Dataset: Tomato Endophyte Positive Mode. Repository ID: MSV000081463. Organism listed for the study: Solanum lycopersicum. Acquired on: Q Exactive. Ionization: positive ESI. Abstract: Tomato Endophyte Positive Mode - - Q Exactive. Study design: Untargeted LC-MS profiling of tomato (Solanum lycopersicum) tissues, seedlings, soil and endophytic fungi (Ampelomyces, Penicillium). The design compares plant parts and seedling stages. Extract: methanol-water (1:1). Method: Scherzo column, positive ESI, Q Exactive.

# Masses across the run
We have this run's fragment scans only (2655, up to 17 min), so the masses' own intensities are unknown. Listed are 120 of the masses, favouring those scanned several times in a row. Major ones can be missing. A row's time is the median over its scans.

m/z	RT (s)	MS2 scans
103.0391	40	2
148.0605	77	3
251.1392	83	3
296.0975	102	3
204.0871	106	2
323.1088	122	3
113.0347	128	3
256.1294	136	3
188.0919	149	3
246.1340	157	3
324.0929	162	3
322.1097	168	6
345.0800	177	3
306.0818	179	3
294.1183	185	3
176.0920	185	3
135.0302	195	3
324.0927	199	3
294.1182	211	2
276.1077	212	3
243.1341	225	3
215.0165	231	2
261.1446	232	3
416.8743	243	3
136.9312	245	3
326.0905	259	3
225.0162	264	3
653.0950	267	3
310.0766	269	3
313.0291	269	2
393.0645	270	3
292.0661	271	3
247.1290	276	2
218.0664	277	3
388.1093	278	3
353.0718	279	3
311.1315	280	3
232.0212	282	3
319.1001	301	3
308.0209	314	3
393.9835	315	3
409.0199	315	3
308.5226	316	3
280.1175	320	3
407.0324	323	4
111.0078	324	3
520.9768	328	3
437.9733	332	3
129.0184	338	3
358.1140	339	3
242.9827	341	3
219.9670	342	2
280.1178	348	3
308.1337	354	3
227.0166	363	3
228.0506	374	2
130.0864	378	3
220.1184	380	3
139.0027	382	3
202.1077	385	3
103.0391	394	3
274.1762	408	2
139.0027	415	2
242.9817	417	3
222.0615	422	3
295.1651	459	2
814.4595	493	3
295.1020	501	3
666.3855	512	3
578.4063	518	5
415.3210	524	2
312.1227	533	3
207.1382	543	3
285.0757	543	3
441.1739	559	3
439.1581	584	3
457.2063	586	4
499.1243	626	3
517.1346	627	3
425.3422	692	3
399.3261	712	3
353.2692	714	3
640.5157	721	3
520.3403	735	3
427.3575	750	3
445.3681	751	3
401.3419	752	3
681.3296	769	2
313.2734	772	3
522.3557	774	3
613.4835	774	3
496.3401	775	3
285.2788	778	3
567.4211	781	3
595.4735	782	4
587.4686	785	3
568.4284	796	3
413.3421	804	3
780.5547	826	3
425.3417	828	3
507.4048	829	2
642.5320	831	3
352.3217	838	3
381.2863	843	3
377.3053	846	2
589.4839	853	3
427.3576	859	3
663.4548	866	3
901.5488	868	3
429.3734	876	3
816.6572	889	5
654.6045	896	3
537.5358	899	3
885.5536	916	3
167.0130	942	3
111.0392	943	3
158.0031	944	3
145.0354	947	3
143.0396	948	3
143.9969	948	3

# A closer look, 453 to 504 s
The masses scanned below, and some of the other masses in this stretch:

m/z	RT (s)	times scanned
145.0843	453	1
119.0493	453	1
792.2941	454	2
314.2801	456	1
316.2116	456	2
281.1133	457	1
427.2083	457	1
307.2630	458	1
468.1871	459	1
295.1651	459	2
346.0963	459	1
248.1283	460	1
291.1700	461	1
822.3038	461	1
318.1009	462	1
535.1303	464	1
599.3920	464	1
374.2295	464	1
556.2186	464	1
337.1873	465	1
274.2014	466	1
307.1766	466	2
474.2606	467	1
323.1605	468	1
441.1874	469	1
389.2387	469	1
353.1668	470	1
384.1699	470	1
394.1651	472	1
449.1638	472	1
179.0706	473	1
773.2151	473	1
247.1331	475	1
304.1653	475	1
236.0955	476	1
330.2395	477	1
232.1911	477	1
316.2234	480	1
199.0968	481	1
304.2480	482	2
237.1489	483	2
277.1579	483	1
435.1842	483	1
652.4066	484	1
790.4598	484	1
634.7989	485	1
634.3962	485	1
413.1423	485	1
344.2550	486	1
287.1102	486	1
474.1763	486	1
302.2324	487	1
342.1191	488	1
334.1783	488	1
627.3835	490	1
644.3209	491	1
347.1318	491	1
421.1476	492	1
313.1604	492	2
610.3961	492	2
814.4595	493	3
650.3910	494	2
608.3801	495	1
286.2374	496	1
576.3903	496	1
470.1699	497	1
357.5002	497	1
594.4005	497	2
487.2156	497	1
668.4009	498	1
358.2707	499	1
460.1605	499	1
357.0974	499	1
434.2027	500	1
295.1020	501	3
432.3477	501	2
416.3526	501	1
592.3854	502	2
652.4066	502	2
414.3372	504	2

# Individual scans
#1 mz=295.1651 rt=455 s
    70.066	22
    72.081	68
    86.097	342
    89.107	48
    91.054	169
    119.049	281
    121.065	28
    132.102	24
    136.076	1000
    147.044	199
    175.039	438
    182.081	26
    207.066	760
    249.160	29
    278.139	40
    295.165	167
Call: Tentatively Sinapoylputrescine, COc1cc(C=CC(=O)NCCCCN)cc(OC)c1O (C15H22N2O4, [M+H]+).
Candidates for C15H22N2O4 [M+H]+, with the chance of each: Sinapoylputrescine, COc1cc(C=CC(=O)NCCCCN)cc(OC)c1O 64%; not listed 36%
Annotated peaks: m/z 295.165 C15H23N2O4+ (precursor); m/z 278.139 C15H20NO4+ (NH3 lost); m/z 207.066 C11H11O4+ (C4H12N2 lost); m/z 147.044 C9H7O2+ (C6H16N2O2 lost); m/z 136.076 C8H10NO+ (C7H13NO3 lost); m/z 119.049 C8H7O+ (C7H16N2O3 lost); m/z 91.054 C7H7+; m/z 89.107 C4H13N2+; m/z 86.097 C5H12N+; m/z 72.081 C4H10N+

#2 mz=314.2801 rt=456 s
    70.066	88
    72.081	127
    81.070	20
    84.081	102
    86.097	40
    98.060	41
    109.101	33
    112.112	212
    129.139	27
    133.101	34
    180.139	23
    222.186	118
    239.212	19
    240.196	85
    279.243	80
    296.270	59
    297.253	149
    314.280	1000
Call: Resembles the [M+H]+ spectrum of 3-hydroxylauroyl spermidine (CCCCCCCCCC(O)CC(=O)NCCCCNCCCN, m/z 344.3272); the precursor differs by -C2H6. Formula C17H35N3O2, [M+H]+. The formula is firmer than the structure.
Annotated peaks: m/z 314.280 C17H36N3O2+ (precursor); m/z 297.253 C17H33N2O2+ (NH3 lost); m/z 296.270 C17H34N3O+ (H2O lost); m/z 279.243 C17H31N2O+ (H2O + NH3 lost); m/z 240.196 C14H26NO2+ (C3H10N2 lost); m/z 222.186 C14H24NO+; m/z 129.139 C7H17N2+ (C10H19NO2 lost); m/z 112.112 C7H14N+; m/z 98.060 C5H8NO+; m/z 84.081 C5H10N+; m/z 72.081 C4H10N+

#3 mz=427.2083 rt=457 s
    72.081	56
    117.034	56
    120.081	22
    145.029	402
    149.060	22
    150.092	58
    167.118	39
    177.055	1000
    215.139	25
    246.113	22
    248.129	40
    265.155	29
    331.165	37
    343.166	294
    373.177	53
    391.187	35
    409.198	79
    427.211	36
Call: C20H31N2O8+; most likely C20H30N2O8 as [M+H]+. No structure assigned. Class: Cinnamic acids and derivatives.
Candidates for C20H30N2O8 [M+H]+, with the chance of each: COc1cc(C=CC(=O)NCCCCNCC(=O)C(O)C(O)C(O)CO)ccc1O (in silico) 21%; not listed 79%
Annotated peaks: m/z 427.211 C20H31N2O8+ (precursor); m/z 409.198 C20H29N2O7+ (H2O lost); m/z 373.177 C20H25N2O5+ (3 H2O lost); m/z 343.166 C19H23N2O4+; m/z 248.129 C14H18NO3+ (C6H13NO5 lost); m/z 177.055 C10H9O3+; m/z 150.092 C9H12NO+; m/z 145.029 C9H5O2+; m/z 117.034 C8H5O+; m/z 72.081 C4H10N+

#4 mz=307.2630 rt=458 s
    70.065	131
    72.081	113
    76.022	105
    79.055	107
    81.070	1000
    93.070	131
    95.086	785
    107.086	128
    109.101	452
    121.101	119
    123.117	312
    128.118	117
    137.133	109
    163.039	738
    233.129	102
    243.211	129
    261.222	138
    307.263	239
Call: Neutral losses: C2H6O to 261.222. By mass alone: 137.133 C10H17+, 123.117 C9H15+, 121.101 C9H13+, 109.101 C8H13+, 107.086 C8H11+, 95.086 C7H11+, 93.070 C7H9+, 81.070 C6H9+, 79.055 C6H7+, 72.081 C4H10N+, 70.065 C4H8N+. No formula scored well. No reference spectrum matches.

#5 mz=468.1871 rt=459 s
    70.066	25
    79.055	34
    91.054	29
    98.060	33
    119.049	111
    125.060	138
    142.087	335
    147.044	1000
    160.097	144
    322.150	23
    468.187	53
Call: Ion formula C22H30NO10+; adduct and structure open. Class: Cinnamic acids and derivatives.
Annotated peaks: m/z 468.187 C22H30NO10+ (precursor); m/z 160.097 C7H14NO3+; m/z 147.044 C9H7O2+; m/z 142.087 C7H12NO2+; m/z 125.060 C7H9O2+; m/z 119.049 C8H7O+

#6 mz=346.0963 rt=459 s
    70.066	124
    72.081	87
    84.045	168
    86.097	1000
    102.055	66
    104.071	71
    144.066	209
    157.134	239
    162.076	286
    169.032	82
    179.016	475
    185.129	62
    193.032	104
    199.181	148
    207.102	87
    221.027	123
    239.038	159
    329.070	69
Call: By mass alone: 162.076 C6H12NO4+, 144.066 C6H10NO3+, 104.071 C4H10NO2+, 102.055 C4H8NO2+, 86.097 C5H12N+, 84.045 C4H6NO+, 72.081 C4H10N+, 70.066 C4H8N+. Ranked ion formulas (unconfirmed): C14H20NO7S+, score 0.34. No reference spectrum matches.

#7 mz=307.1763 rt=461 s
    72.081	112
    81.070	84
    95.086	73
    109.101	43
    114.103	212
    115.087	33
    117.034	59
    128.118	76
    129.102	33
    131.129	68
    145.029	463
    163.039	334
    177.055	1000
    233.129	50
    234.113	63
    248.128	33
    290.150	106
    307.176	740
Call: [M+H]+ of C15H22N4O3; a weak lead is Feruloyl agmatine, COc1cc(C=CC(=O)NCCCCNC(=N)N)ccc1O or something close to it.
Candidates for C15H22N4O3 [M+H]+, with the chance of each: Feruloyl agmatine, COc1cc(C=CC(=O)NCCCCNC(=N)N)ccc1O 27%; not listed 73%
Annotated peaks: m/z 307.176 C15H23N4O3+ (precursor); m/z 290.150 C15H20N3O3+ (NH3 lost); m/z 234.113 C13H16NO3+ (C2H7N3 lost); m/z 233.129 C13H17N2O2+ (C2H6N2O lost); m/z 177.055 C10H9O3+ (C5H14N4 lost); m/z 163.039 C9H7O3+ (C6H16N4 lost); m/z 145.029 C9H5O2+ (C6H18N4O lost); m/z 131.129 C5H15N4+ (C10H8O3 lost); m/z 128.118 C6H14N3+ (C9H9NO3 lost); m/z 117.034 C8H5O+ (C7H18N4O2 lost); m/z 114.103 C5H12N3+ (C10H11NO3 lost); m/z 109.101 C8H13+ (C7H10N4O3 lost); m/z 95.086 C7H11+; m/z 81.070 C6H9+; m/z 72.081 C4H10N+

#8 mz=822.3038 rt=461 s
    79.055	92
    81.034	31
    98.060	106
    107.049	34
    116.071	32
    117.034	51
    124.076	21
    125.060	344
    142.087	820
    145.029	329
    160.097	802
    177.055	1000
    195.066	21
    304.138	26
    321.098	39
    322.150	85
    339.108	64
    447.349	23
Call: By mass alone: 160.097 C7H14NO3+, 142.087 C7H12NO2+, 125.060 C7H9O2+, 98.060 C5H8NO+, 79.055 C6H7+. No formula scored well. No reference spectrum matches.

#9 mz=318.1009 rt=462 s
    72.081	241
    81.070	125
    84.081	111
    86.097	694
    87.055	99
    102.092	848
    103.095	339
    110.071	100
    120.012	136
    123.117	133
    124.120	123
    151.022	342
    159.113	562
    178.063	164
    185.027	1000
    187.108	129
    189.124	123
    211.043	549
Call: By mass alone: 123.117 C9H15+, 110.071 C5H8N3+, 102.092 C5H12NO+, 87.055 C3H7N2O+, 86.097 C5H12N+, 84.081 C5H10N+, 81.070 C6H9+, 72.081 C4H10N+. No formula scored well. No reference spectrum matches.

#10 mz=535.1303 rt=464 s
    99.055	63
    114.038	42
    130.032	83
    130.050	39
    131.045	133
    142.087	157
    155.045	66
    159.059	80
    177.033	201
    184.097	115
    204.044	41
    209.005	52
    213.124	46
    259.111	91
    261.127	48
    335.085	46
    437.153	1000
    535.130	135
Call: C16H32N4O10PS2+; most likely C16H31N4O10PS2 as [M+H]+. No structure assigned. Class: Carboxylic acids and derivatives.
Annotated peaks: m/z 535.130 C16H32N4O10PS2+ (precursor); m/z 437.153 C16H29N4O6S2+ (H3PO4 lost); m/z 213.124 C10H17N2O3+; m/z 184.097 C9H14NO3+; m/z 159.059 C6H11N2OS+; m/z 155.045 C6H7N2O3+; m/z 142.087 C7H12NO2+; m/z 131.045 C4H7N2O3+; m/z 130.032 C5H8NOS+; m/z 114.038 C5H8NS+; m/z 99.055 C4H7N2O+

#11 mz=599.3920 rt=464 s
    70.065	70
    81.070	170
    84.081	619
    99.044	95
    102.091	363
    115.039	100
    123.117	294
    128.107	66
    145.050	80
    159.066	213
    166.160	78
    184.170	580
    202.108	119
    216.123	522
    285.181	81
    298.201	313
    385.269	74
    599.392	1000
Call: Best ion formula, uncertain: C31H55N2O9+.
Annotated peaks: m/z 599.392 C31H55N2O9+ (precursor); m/z 385.269 C20H37N2O5+; m/z 298.201 C16H28NO4+; m/z 285.181 C14H25N2O4+; m/z 216.123 C10H18NO4+; m/z 202.108 C9H16NO4+; m/z 184.170 C11H22NO+; m/z 166.160 C11H20N+; m/z 159.066 C7H11O4+; m/z 145.050 C6H9O4+; m/z 128.107 C7H14NO+; m/z 123.117 C9H15+; m/z 115.039 C5H7O3+; m/z 102.091 C5H12NO+; m/z 99.044 C5H7O2+; m/z 84.081 C5H10N+; m/z 81.070 C6H9+; m/z 70.065 C4H8N+

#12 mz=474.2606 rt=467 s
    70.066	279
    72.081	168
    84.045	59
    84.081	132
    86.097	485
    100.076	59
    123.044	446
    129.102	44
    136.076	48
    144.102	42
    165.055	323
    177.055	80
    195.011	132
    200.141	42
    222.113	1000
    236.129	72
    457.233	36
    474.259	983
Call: Likely Di-dihydrocaffeoyl spermidine, O=C(CCc1ccc(O)c(O)c1)NCCCCNCCCNC(=O)CCc1ccc(O)c(O)c1 or a close isomer (C25H35N3O6, [M+H]+).
Candidates for C25H35N3O6 [M+H]+, with the chance of each: Di-dihydrocaffeoyl spermidine, O=C(CCc1ccc(O)c(O)c1)NCCCCNCCCNC(=O)CCc1ccc(O)c(O)c1 48%; NCCCN(CCCCNC(=O)CCc1ccc(O)c(O)c1)C(=O)CCc1ccc(O)c(O)c1 8%; NCCCCN(CCCNC(=O)CCc1ccc(O)c(O)c1)C(=O)CCc1ccc(O)c(O)c1 7%; NCCCNCCCCN(C(=O)CCc1ccc(O)c(O)c1)C(=O)CCc1ccc(O)c(O)c1 6%; not listed 31%
Annotated peaks: m/z 474.259 C25H36N3O6+ (precursor); m/z 236.129 C13H18NO3+; m/z 222.113 C12H16NO3+; m/z 177.055 C10H9O3+; m/z 165.055 C9H9O3+; m/z 144.102 C7H14NO2+; m/z 136.076 C8H10NO+; m/z 129.102 C6H13N2O+; m/z 123.044 C7H7O2+; m/z 100.076 C5H10NO+; m/z 86.097 C5H12N+; m/z 84.081 C5H10N+; m/z 84.045 C4H6NO+; m/z 72.081 C4H10N+; m/z 70.066 C4H8N+

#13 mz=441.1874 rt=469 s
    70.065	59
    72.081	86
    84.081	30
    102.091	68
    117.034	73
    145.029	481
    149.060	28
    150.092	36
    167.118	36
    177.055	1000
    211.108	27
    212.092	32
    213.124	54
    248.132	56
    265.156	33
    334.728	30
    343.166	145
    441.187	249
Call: Ranked ion formulas (unconfirmed): C20H29N2O9+, score 0.61. The first would be C20H28N2O9 as [M+H]+. If C20H29N2O9+: assigned product ions: 343.166 C19H23N2O4+, 213.124 C10H17N2O3+, 177.055 C10H9O3+, 145.029 C9H5O2+, 117.034 C8H5O+, 102.091 C5H12NO+, 72.081 C4H10N+, 70.065 C4H8N+. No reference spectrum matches.

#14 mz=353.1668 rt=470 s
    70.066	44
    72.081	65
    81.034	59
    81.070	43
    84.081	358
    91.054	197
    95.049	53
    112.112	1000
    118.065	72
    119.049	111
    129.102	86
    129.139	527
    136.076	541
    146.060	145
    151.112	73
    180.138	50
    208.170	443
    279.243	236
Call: By mass alone: 151.112 C10H15O+, 136.076 C8H10NO+, 129.139 C7H17N2+, 129.102 C6H13N2O+, 118.065 C8H8N+, 112.112 C7H14N+, 91.054 C7H7+, 84.081 C5H10N+, 81.034 C5H5O+, 72.081 C4H10N+. Ranked ion formulas (unconfirmed): C12H25N4O8+, score 0.12. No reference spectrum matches.

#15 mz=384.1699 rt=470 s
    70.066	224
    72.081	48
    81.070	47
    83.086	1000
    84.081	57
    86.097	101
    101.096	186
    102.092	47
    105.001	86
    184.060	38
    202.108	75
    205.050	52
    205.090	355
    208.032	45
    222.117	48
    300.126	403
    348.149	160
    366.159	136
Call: Neutral losses: H2O to 366.159, 2 H2O to 348.149. By mass alone: 101.096 C6H13O+, 86.097 C5H12N+, 84.081 C5H10N+, 83.086 C6H11+, 70.066 C4H8N+. No formula scored well. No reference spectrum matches.

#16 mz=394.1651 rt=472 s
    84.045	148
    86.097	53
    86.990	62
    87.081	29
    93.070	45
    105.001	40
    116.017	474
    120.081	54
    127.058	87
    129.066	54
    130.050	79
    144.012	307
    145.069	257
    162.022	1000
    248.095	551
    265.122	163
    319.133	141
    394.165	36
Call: [M+H]+ of C15H27N3O7S; a weak lead is NC(CCC(=O)NC(CSCCCCCO)C(=O)NCC(=O)O)C(=O)O or something close to it. Class: Carboxylic acids and derivatives.
Candidates for C15H27N3O7S [M+H]+, with the chance of each: NC(CCC(=O)NC(CSCCCCCO)C(=O)NCC(=O)O)C(=O)O 16%; CC(C)(CCO)SCC(NC(=O)CCC(N)C(=O)O)C(=O)NCC(=O)O 8%; CCCC(O)CSCC(NC(=O)CCC(N)C(=O)O)C(=O)NCC(=O)O 4%; not listed 72%
Annotated peaks: m/z 394.165 C15H28N3O7S+ (precursor); m/z 319.133 C13H23N2O5S+ (C2H5NO2 lost); m/z 265.122 C10H21N2O4S+ (C5H7NO3 lost); m/z 248.095 C10H18NO4S+ (C5H10N2O3 lost); m/z 162.022 C5H8NO3S+; m/z 145.069 C7H13OS+; m/z 144.012 C5H6NO2S+; m/z 130.050 C5H8NO3+; m/z 129.066 C5H9N2O2+; m/z 127.058 C7H11S+; m/z 120.081 C8H10N+; m/z 116.017 C4H6NOS+; m/z 93.070 C7H9+; m/z 86.990 C3H3OS+; m/z 86.097 C5H12N+; m/z 84.045 C4H6NO+

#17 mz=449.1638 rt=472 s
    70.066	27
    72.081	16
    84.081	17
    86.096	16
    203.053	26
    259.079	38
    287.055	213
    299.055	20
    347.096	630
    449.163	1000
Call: C17H30NaO12+; most likely C17H30O12 as [M+Na]+. No structure assigned. This scan alone may not settle the call.
Candidates for C17H30O12 [M+Na]+, with the chance of each: CCC(C)C(=O)OC1OC(COC2OC(CO)C(O)C(O)C2O)C(O)C(O)C1O 14%; CC(C)CC(=O)OC1OC(COC2OC(CO)C(O)C(O)C2O)C(O)C(O)C1O 11%; not listed 75%
Annotated peaks: m/z 449.163 C17H30NaO12+ (precursor); m/z 347.096 C12H20NaO10+ (C5H10O2 lost); m/z 259.079 C9H16NaO7+ (C8H14O5 lost); m/z 203.053 C6H12NaO6+

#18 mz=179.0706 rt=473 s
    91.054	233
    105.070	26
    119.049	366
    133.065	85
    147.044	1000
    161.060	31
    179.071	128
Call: Likely Methyl 4-hydroxycinnamate, COC(=O)C=Cc1ccc(O)cc1 or a close isomer (C10H10O3, [M+H]+). Class: Cinnamic acids and derivatives.
Candidates for C10H10O3 [M+H]+, with the chance of each: Methyl 4-hydroxycinnamate, COC(=O)C=Cc1ccc(O)cc1 32%; methyl (2E)-3-(3-hydroxyphenyl)acrylate, COC(=O)C=Cc1cccc(O)c1 4%; not listed 64%
Annotated peaks: m/z 179.071 C10H11O3+ (precursor); m/z 147.044 C9H7O2+ (CH4O lost); m/z 133.065 C9H9O+ (CH2O2 lost); m/z 119.049 C8H7O+ (C2H4O2 lost); m/z 91.054 C7H7+ (C3H4O3 lost)

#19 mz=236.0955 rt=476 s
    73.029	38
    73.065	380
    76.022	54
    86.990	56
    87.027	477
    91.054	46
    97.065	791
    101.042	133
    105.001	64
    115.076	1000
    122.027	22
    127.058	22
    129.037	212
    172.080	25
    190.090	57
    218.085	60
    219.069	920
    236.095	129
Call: Ion formula C9H18NO4S+; adduct and structure open. Class: Carboxylic acids and derivatives.
Annotated peaks: m/z 236.095 C9H18NO4S+ (precursor); m/z 219.069 C9H15O4S+ (NH3 lost); m/z 218.085 C9H16NO3S+ (H2O lost); m/z 190.090 C8H16NO2S+ (CH2O2 lost); m/z 129.037 C6H9OS+ (C3H9NO3 lost); m/z 115.076 C6H11O2+ (C3H7NO2S lost); m/z 105.001 C3H5O2S+ (C6H13NO2 lost); m/z 101.042 C5H9S+ (C4H9NO4 lost); m/z 97.065 C6H9O+ (C3H9NO3S lost); m/z 91.054 C7H7+; m/z 87.027 C4H7S+ (C5H11NO4 lost); m/z 86.990 C3H3OS+ (C6H15NO3 lost); m/z 76.022 C2H6NS+ (C7H12O4 lost); m/z 73.065 C4H9O+ (C5H9NO3S lost)

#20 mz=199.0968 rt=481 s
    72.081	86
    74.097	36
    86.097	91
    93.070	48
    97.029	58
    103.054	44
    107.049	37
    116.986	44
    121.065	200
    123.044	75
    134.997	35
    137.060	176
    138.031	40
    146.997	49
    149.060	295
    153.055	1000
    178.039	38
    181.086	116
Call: C10H15O4+; most likely C10H14O4 as [M+H]+. No structure assigned. Class: Phenols.
Annotated peaks: m/z 181.086 C10H13O3+ (H2O lost); m/z 153.055 C8H9O3+ (C2H6O lost); m/z 149.060 C9H9O2+; m/z 137.060 C8H9O2+ (C2H6O2 lost); m/z 123.044 C7H7O2+ (C3H8O2 lost); m/z 121.065 C8H9O+ (C2H6O3 lost); m/z 103.054 C8H7+; m/z 97.029 C5H5O2+ (C5H10O2 lost); m/z 93.070 C7H9+ (C3H6O4 lost)

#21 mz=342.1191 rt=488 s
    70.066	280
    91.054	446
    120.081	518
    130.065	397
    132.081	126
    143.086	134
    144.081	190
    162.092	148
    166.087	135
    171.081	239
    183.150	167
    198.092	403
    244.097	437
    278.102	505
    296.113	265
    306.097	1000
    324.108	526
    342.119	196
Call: C15H20NO8+; most likely C15H19NO8 as [M+H]+. No structure assigned.
Candidates for C15H19NO8 [M+H]+, with the chance of each: O=C(O)C(Cc1ccccc1)NCC(=O)C(O)C(O)C(O)C(=O)O 13%; O=C(O)C(Cc1ccccc1)NC(=O)C1OC(O)C(O)C(O)C1O (in silico) 11%; not listed 76%
Annotated peaks: m/z 342.119 C15H20NO8+ (precursor); m/z 324.108 C15H18NO7+ (H2O lost); m/z 306.097 C15H16NO6+ (2 H2O lost); m/z 296.113 C14H18NO6+ (CH2O2 lost); m/z 278.102 C14H16NO5+ (CH2O2 + H2O lost); m/z 244.097 C14H14NO3+; m/z 198.092 C13H12NO+; m/z 171.081 C12H11O+ (C3H9NO7 lost); m/z 166.087 C9H12NO2+ (C6H8O6 lost); m/z 162.092 C10H12NO+ (C5H8O7 lost); m/z 144.081 C10H10N+ (C5H10O8 lost); m/z 143.086 C11H11+ (C4H9NO8 lost); m/z 132.081 C9H10N+; m/z 130.065 C9H8N+; m/z 120.081 C8H10N+; m/z 91.054 C7H7+; m/z 70.066 C4H8N+

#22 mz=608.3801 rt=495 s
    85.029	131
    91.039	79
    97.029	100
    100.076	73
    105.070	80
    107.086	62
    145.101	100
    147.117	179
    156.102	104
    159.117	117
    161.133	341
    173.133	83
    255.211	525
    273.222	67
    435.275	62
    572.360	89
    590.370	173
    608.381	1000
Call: Ion formula C33H54NO9+; adduct and structure open.
Annotated peaks: m/z 608.381 C33H54NO9+ (precursor); m/z 590.370 C33H52NO8+ (H2O lost); m/z 572.360 C33H50NO7+ (2 H2O lost); m/z 435.275 C25H39O6+ (C8H15NO3 lost); m/z 273.222 C19H29O+; m/z 255.211 C19H27+; m/z 173.133 C13H17+; m/z 161.133 C12H17+; m/z 159.117 C12H15+; m/z 156.102 C8H14NO2+; m/z 147.117 C11H15+; m/z 145.101 C11H13+; m/z 107.086 C8H11+; m/z 105.070 C8H9+; m/z 100.076 C5H10NO+; m/z 97.029 C5H5O2+; m/z 91.039 C3H7O3+; m/z 85.029 C4H5O2+

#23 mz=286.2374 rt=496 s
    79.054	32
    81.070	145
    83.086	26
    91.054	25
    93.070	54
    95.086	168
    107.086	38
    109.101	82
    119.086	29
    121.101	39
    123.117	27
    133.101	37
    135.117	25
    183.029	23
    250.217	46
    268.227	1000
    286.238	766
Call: C16H32NO3+; most likely C16H31NO3 as [M+H]+. No structure assigned.
Annotated peaks: m/z 286.238 C16H32NO3+ (precursor); m/z 268.227 C16H30NO2+ (H2O lost); m/z 250.217 C16H28NO+ (2 H2O lost); m/z 109.101 C8H13+ (C8H19NO3 lost); m/z 95.086 C7H11+ (C9H21NO3 lost); m/z 93.070 C7H9+; m/z 81.070 C6H9+

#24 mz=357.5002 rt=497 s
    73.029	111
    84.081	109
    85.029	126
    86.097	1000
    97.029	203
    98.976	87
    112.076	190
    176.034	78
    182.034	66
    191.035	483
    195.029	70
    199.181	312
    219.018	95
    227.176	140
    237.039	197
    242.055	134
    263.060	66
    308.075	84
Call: By mass alone: 112.076 C6H10NO+, 97.029 C5H5O2+, 86.097 C5H12N+, 85.029 C4H5O2+, 84.081 C5H10N+, 73.029 C3H5O2+. No formula scored well. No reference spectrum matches.

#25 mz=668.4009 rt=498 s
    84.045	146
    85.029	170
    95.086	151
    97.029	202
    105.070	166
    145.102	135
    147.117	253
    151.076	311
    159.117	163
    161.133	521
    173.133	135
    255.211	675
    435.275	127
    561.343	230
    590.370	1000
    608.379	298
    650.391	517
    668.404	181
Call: Ion formula C35H58NO11+; adduct and structure open. Class: Steroids and steroid derivatives.
Annotated peaks: m/z 668.404 C35H58NO11+ (precursor); m/z 650.391 C35H56NO10+ (H2O lost); m/z 608.379 C33H54NO9+ (C2H4O2 lost); m/z 590.370 C33H52NO8+ (C2H6O3 lost); m/z 561.343 C32H49O8+ (C3H9NO3 lost); m/z 435.275 C25H39O6+; m/z 255.211 C19H27+; m/z 173.133 C13H17+; m/z 161.133 C12H17+; m/z 159.117 C12H15+; m/z 151.076 C9H11O2+; m/z 147.117 C11H15+; m/z 145.102 C11H13+; m/z 105.070 C8H9+; m/z 97.029 C5H5O2+; m/z 95.086 C7H11+; m/z 85.029 C4H5O2+; m/z 84.045 C4H6NO+

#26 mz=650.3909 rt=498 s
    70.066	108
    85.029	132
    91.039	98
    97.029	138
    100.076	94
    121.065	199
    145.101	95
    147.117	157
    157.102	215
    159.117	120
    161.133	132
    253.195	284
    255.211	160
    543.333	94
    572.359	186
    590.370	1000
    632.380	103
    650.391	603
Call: C35H56NO10+; most likely C35H55NO10 as [M+H]+. No structure assigned.
Annotated peaks: m/z 650.391 C35H56NO10+ (precursor); m/z 632.380 C35H54NO9+ (H2O lost); m/z 590.370 C33H52NO8+ (C2H4O2 lost); m/z 572.359 C33H50NO7+ (C2H6O3 lost); m/z 543.333 C32H47O7+ (C3H9NO3 lost); m/z 255.211 C19H27+; m/z 253.195 C19H25+; m/z 161.133 C12H17+; m/z 159.117 C12H15+; m/z 157.102 C12H13+; m/z 147.117 C11H15+; m/z 145.101 C11H13+; m/z 121.065 C8H9O+; m/z 100.076 C5H10NO+; m/z 97.029 C5H5O2+; m/z 91.039 C3H7O3+; m/z 85.029 C4H5O2+; m/z 70.066 C4H8N+

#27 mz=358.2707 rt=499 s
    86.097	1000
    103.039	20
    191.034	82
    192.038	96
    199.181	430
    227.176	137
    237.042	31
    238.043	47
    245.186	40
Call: C18H36N3O4+; most likely C18H35N3O4 as [M+H]+. No structure assigned.
Candidates for C18H35N3O4 [M+H]+, with the chance of each: Leu-leu-leu, CC(C)CC(N)C(=O)NC(CC(C)C)C(=O)NC(CC(C)C)C(=O)O 15%; Ile-Ile-Ile, CCC(C)C(N)C(=O)NC(C(=O)NC(C(=O)O)C(C)CC)C(C)CC 4%; not listed 81%
Annotated peaks: m/z 227.176 C12H23N2O2+ (C6H13NO2 lost); m/z 199.181 C11H23N2O+ (C7H13NO3 lost); m/z 86.097 C5H12N+

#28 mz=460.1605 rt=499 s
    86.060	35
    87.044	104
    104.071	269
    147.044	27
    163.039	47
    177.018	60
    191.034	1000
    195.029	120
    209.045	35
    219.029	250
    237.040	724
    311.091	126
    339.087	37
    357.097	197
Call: Ion formula C23H26NO9+; adduct and structure open.
Annotated peaks: m/z 357.097 C19H17O7+ (C4H9NO2 lost); m/z 311.091 C18H15O5+ (C5H11NO4 lost); m/z 237.040 C11H9O6+; m/z 219.029 C11H7O5+; m/z 195.029 C9H7O5+; m/z 191.034 C10H7O4+; m/z 177.018 C9H5O4+; m/z 163.039 C9H7O3+; m/z 104.071 C4H10NO2+; m/z 87.044 C4H7O2+

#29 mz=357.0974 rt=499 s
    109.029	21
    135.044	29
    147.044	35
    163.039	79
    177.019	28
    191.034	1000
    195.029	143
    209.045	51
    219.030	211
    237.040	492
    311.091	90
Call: Ion formula C19H17O7+; adduct and structure open.
Annotated peaks: m/z 311.091 C18H15O5+ (CH2O2 lost); m/z 237.040 C11H9O6+ (C8H8O lost); m/z 219.030 C11H7O5+ (C8H10O2 lost); m/z 209.045 C10H9O5+ (C9H8O2 lost); m/z 195.029 C9H7O5+ (C10H10O2 lost); m/z 191.034 C10H7O4+ (C9H10O3 lost); m/z 163.039 C9H7O3+ (C10H10O4 lost)

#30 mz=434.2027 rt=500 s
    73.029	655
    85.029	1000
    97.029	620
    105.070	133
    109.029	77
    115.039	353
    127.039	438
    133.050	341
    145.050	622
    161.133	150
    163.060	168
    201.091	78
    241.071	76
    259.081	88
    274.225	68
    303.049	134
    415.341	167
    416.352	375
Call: C19H32NO10+; most likely C19H28O10 as [M+NH4]+. No structure assigned.
Candidates for C19H28O10 [M+NH4]+, with the chance of each: Phenylethyl primeveroside, OC1COC(OCC2OC(OCCc3ccccc3)C(O)C(O)C2O)C(O)C1O 14%; not listed 86%
Annotated peaks: m/z 259.081 C11H15O7+ (C8H17NO3 lost); m/z 241.071 C11H13O6+ (C8H19NO4 lost); m/z 201.091 C13H13O2+; m/z 163.060 C6H11O5+; m/z 161.133 C12H17+; m/z 145.050 C6H9O4+; m/z 133.050 C5H9O4+; m/z 127.039 C6H7O3+; m/z 115.039 C5H7O3+; m/z 109.029 C6H5O2+; m/z 105.070 C8H9+; m/z 97.029 C5H5O2+; m/z 85.029 C4H5O2+; m/z 73.029 C3H5O2+

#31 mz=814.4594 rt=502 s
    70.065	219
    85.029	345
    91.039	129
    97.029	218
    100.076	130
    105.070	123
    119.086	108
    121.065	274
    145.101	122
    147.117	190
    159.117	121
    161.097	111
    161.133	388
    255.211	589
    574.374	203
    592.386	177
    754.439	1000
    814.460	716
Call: C41H68NO15+; most likely C41H67NO15 as [M+H]+. No structure assigned. Class: Steroids and steroid derivatives.
Annotated peaks: m/z 814.460 C41H68NO15+ (precursor); m/z 754.439 C39H64NO13+ (C2H4O2 lost); m/z 592.386 C33H54NO8+; m/z 574.374 C33H52NO7+; m/z 255.211 C19H27+; m/z 161.133 C12H17+; m/z 161.097 C11H13O+; m/z 159.117 C12H15+; m/z 147.117 C11H15+; m/z 145.101 C11H13+; m/z 121.065 C8H9O+; m/z 119.086 C9H11+; m/z 105.070 C8H9+; m/z 100.076 C5H10NO+; m/z 97.029 C5H5O2+; m/z 91.039 C3H7O3+; m/z 85.029 C4H5O2+; m/z 70.065 C4H8N+

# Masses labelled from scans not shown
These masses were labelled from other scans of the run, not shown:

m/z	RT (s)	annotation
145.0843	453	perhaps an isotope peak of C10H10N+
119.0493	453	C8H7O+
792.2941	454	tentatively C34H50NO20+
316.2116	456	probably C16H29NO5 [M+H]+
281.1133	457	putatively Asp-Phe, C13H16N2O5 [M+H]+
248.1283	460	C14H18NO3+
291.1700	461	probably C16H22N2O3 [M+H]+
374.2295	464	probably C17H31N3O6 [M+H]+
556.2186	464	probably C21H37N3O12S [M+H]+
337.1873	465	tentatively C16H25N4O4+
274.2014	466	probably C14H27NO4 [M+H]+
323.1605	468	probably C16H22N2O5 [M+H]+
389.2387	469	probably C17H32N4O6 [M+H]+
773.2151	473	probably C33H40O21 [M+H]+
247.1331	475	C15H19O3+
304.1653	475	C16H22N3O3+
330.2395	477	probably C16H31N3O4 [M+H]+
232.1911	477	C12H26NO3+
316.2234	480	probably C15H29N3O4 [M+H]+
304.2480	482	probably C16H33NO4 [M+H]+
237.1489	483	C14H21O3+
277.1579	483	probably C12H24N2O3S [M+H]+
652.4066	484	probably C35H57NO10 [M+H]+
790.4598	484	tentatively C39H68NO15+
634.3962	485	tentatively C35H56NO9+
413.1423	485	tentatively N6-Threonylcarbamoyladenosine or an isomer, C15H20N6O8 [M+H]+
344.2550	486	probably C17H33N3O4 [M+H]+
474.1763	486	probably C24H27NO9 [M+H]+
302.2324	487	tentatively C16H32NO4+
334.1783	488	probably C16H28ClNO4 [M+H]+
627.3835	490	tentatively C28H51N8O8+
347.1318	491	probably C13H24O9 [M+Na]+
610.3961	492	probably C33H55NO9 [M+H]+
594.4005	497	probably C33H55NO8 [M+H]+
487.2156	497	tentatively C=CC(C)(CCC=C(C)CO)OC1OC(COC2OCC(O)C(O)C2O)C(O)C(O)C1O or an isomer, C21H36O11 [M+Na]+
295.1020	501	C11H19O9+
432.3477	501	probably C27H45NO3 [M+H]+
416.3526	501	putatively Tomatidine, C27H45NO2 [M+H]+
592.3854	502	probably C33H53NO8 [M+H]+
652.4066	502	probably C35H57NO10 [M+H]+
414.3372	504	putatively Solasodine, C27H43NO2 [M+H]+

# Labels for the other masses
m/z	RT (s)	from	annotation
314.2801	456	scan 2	probably C17H35N3O2 [M+H]+
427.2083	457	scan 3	probably C20H30N2O8 [M+H]+
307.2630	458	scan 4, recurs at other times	not assigned (perhaps background, or a peak's tail)
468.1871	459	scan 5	C22H30NO10+
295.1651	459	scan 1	tentatively Sinapoylputrescine, C15H22N2O4 [M+H]+
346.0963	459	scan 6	not assigned
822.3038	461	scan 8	not assigned
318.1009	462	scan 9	not assigned
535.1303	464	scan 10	probably C16H31N4O10PS2 [M+H]+
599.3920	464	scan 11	tentatively C31H55N2O9+
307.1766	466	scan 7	tentatively Feruloyl agmatine or an isomer, C15H22N4O3 [M+H]+
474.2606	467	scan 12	likely Di-dihydrocaffeoyl spermidine or an isomer, C25H35N3O6 [M+H]+
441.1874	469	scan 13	not assigned
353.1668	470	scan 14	not assigned
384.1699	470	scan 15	not assigned
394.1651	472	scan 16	tentatively NC(CCC(=O)NC(CSCCCCCO)C(=O)NCC(=O)O)C(=O)O or an isomer, C15H27N3O7S [M+H]+
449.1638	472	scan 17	probably C17H30O12 [M+Na]+
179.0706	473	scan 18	likely Methyl 4-hydroxycinnamate or an isomer, C10H10O3 [M+H]+
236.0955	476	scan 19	C9H18NO4S+
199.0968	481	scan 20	probably C10H14O4 [M+H]+
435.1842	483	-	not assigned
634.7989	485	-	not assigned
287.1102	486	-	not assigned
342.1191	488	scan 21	probably C15H19NO8 [M+H]+
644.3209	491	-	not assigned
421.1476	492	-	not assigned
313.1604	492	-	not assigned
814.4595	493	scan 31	probably C41H67NO15 [M+H]+
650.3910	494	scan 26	probably C35H55NO10 [M+H]+
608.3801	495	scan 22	C33H54NO9+
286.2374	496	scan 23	probably C16H31NO3 [M+H]+
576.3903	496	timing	probably [M+H-H2O]+ of the molecule that gives 594.4005 (C33H55NO8)
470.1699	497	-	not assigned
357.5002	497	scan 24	not assigned
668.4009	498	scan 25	C35H58NO11+
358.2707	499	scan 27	probably C18H35N3O4 [M+H]+
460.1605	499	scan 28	C23H26NO9+
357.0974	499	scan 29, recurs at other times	C19H17O7+ (perhaps background, or a peak's tail)
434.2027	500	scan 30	probably C19H28O10 [M+NH4]+

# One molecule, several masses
- At 497 s, 2 masses probably come from one molecule, C33H55NO8: 594.4005 [M+H]+ and 576.3903 [M+H-H2O]+.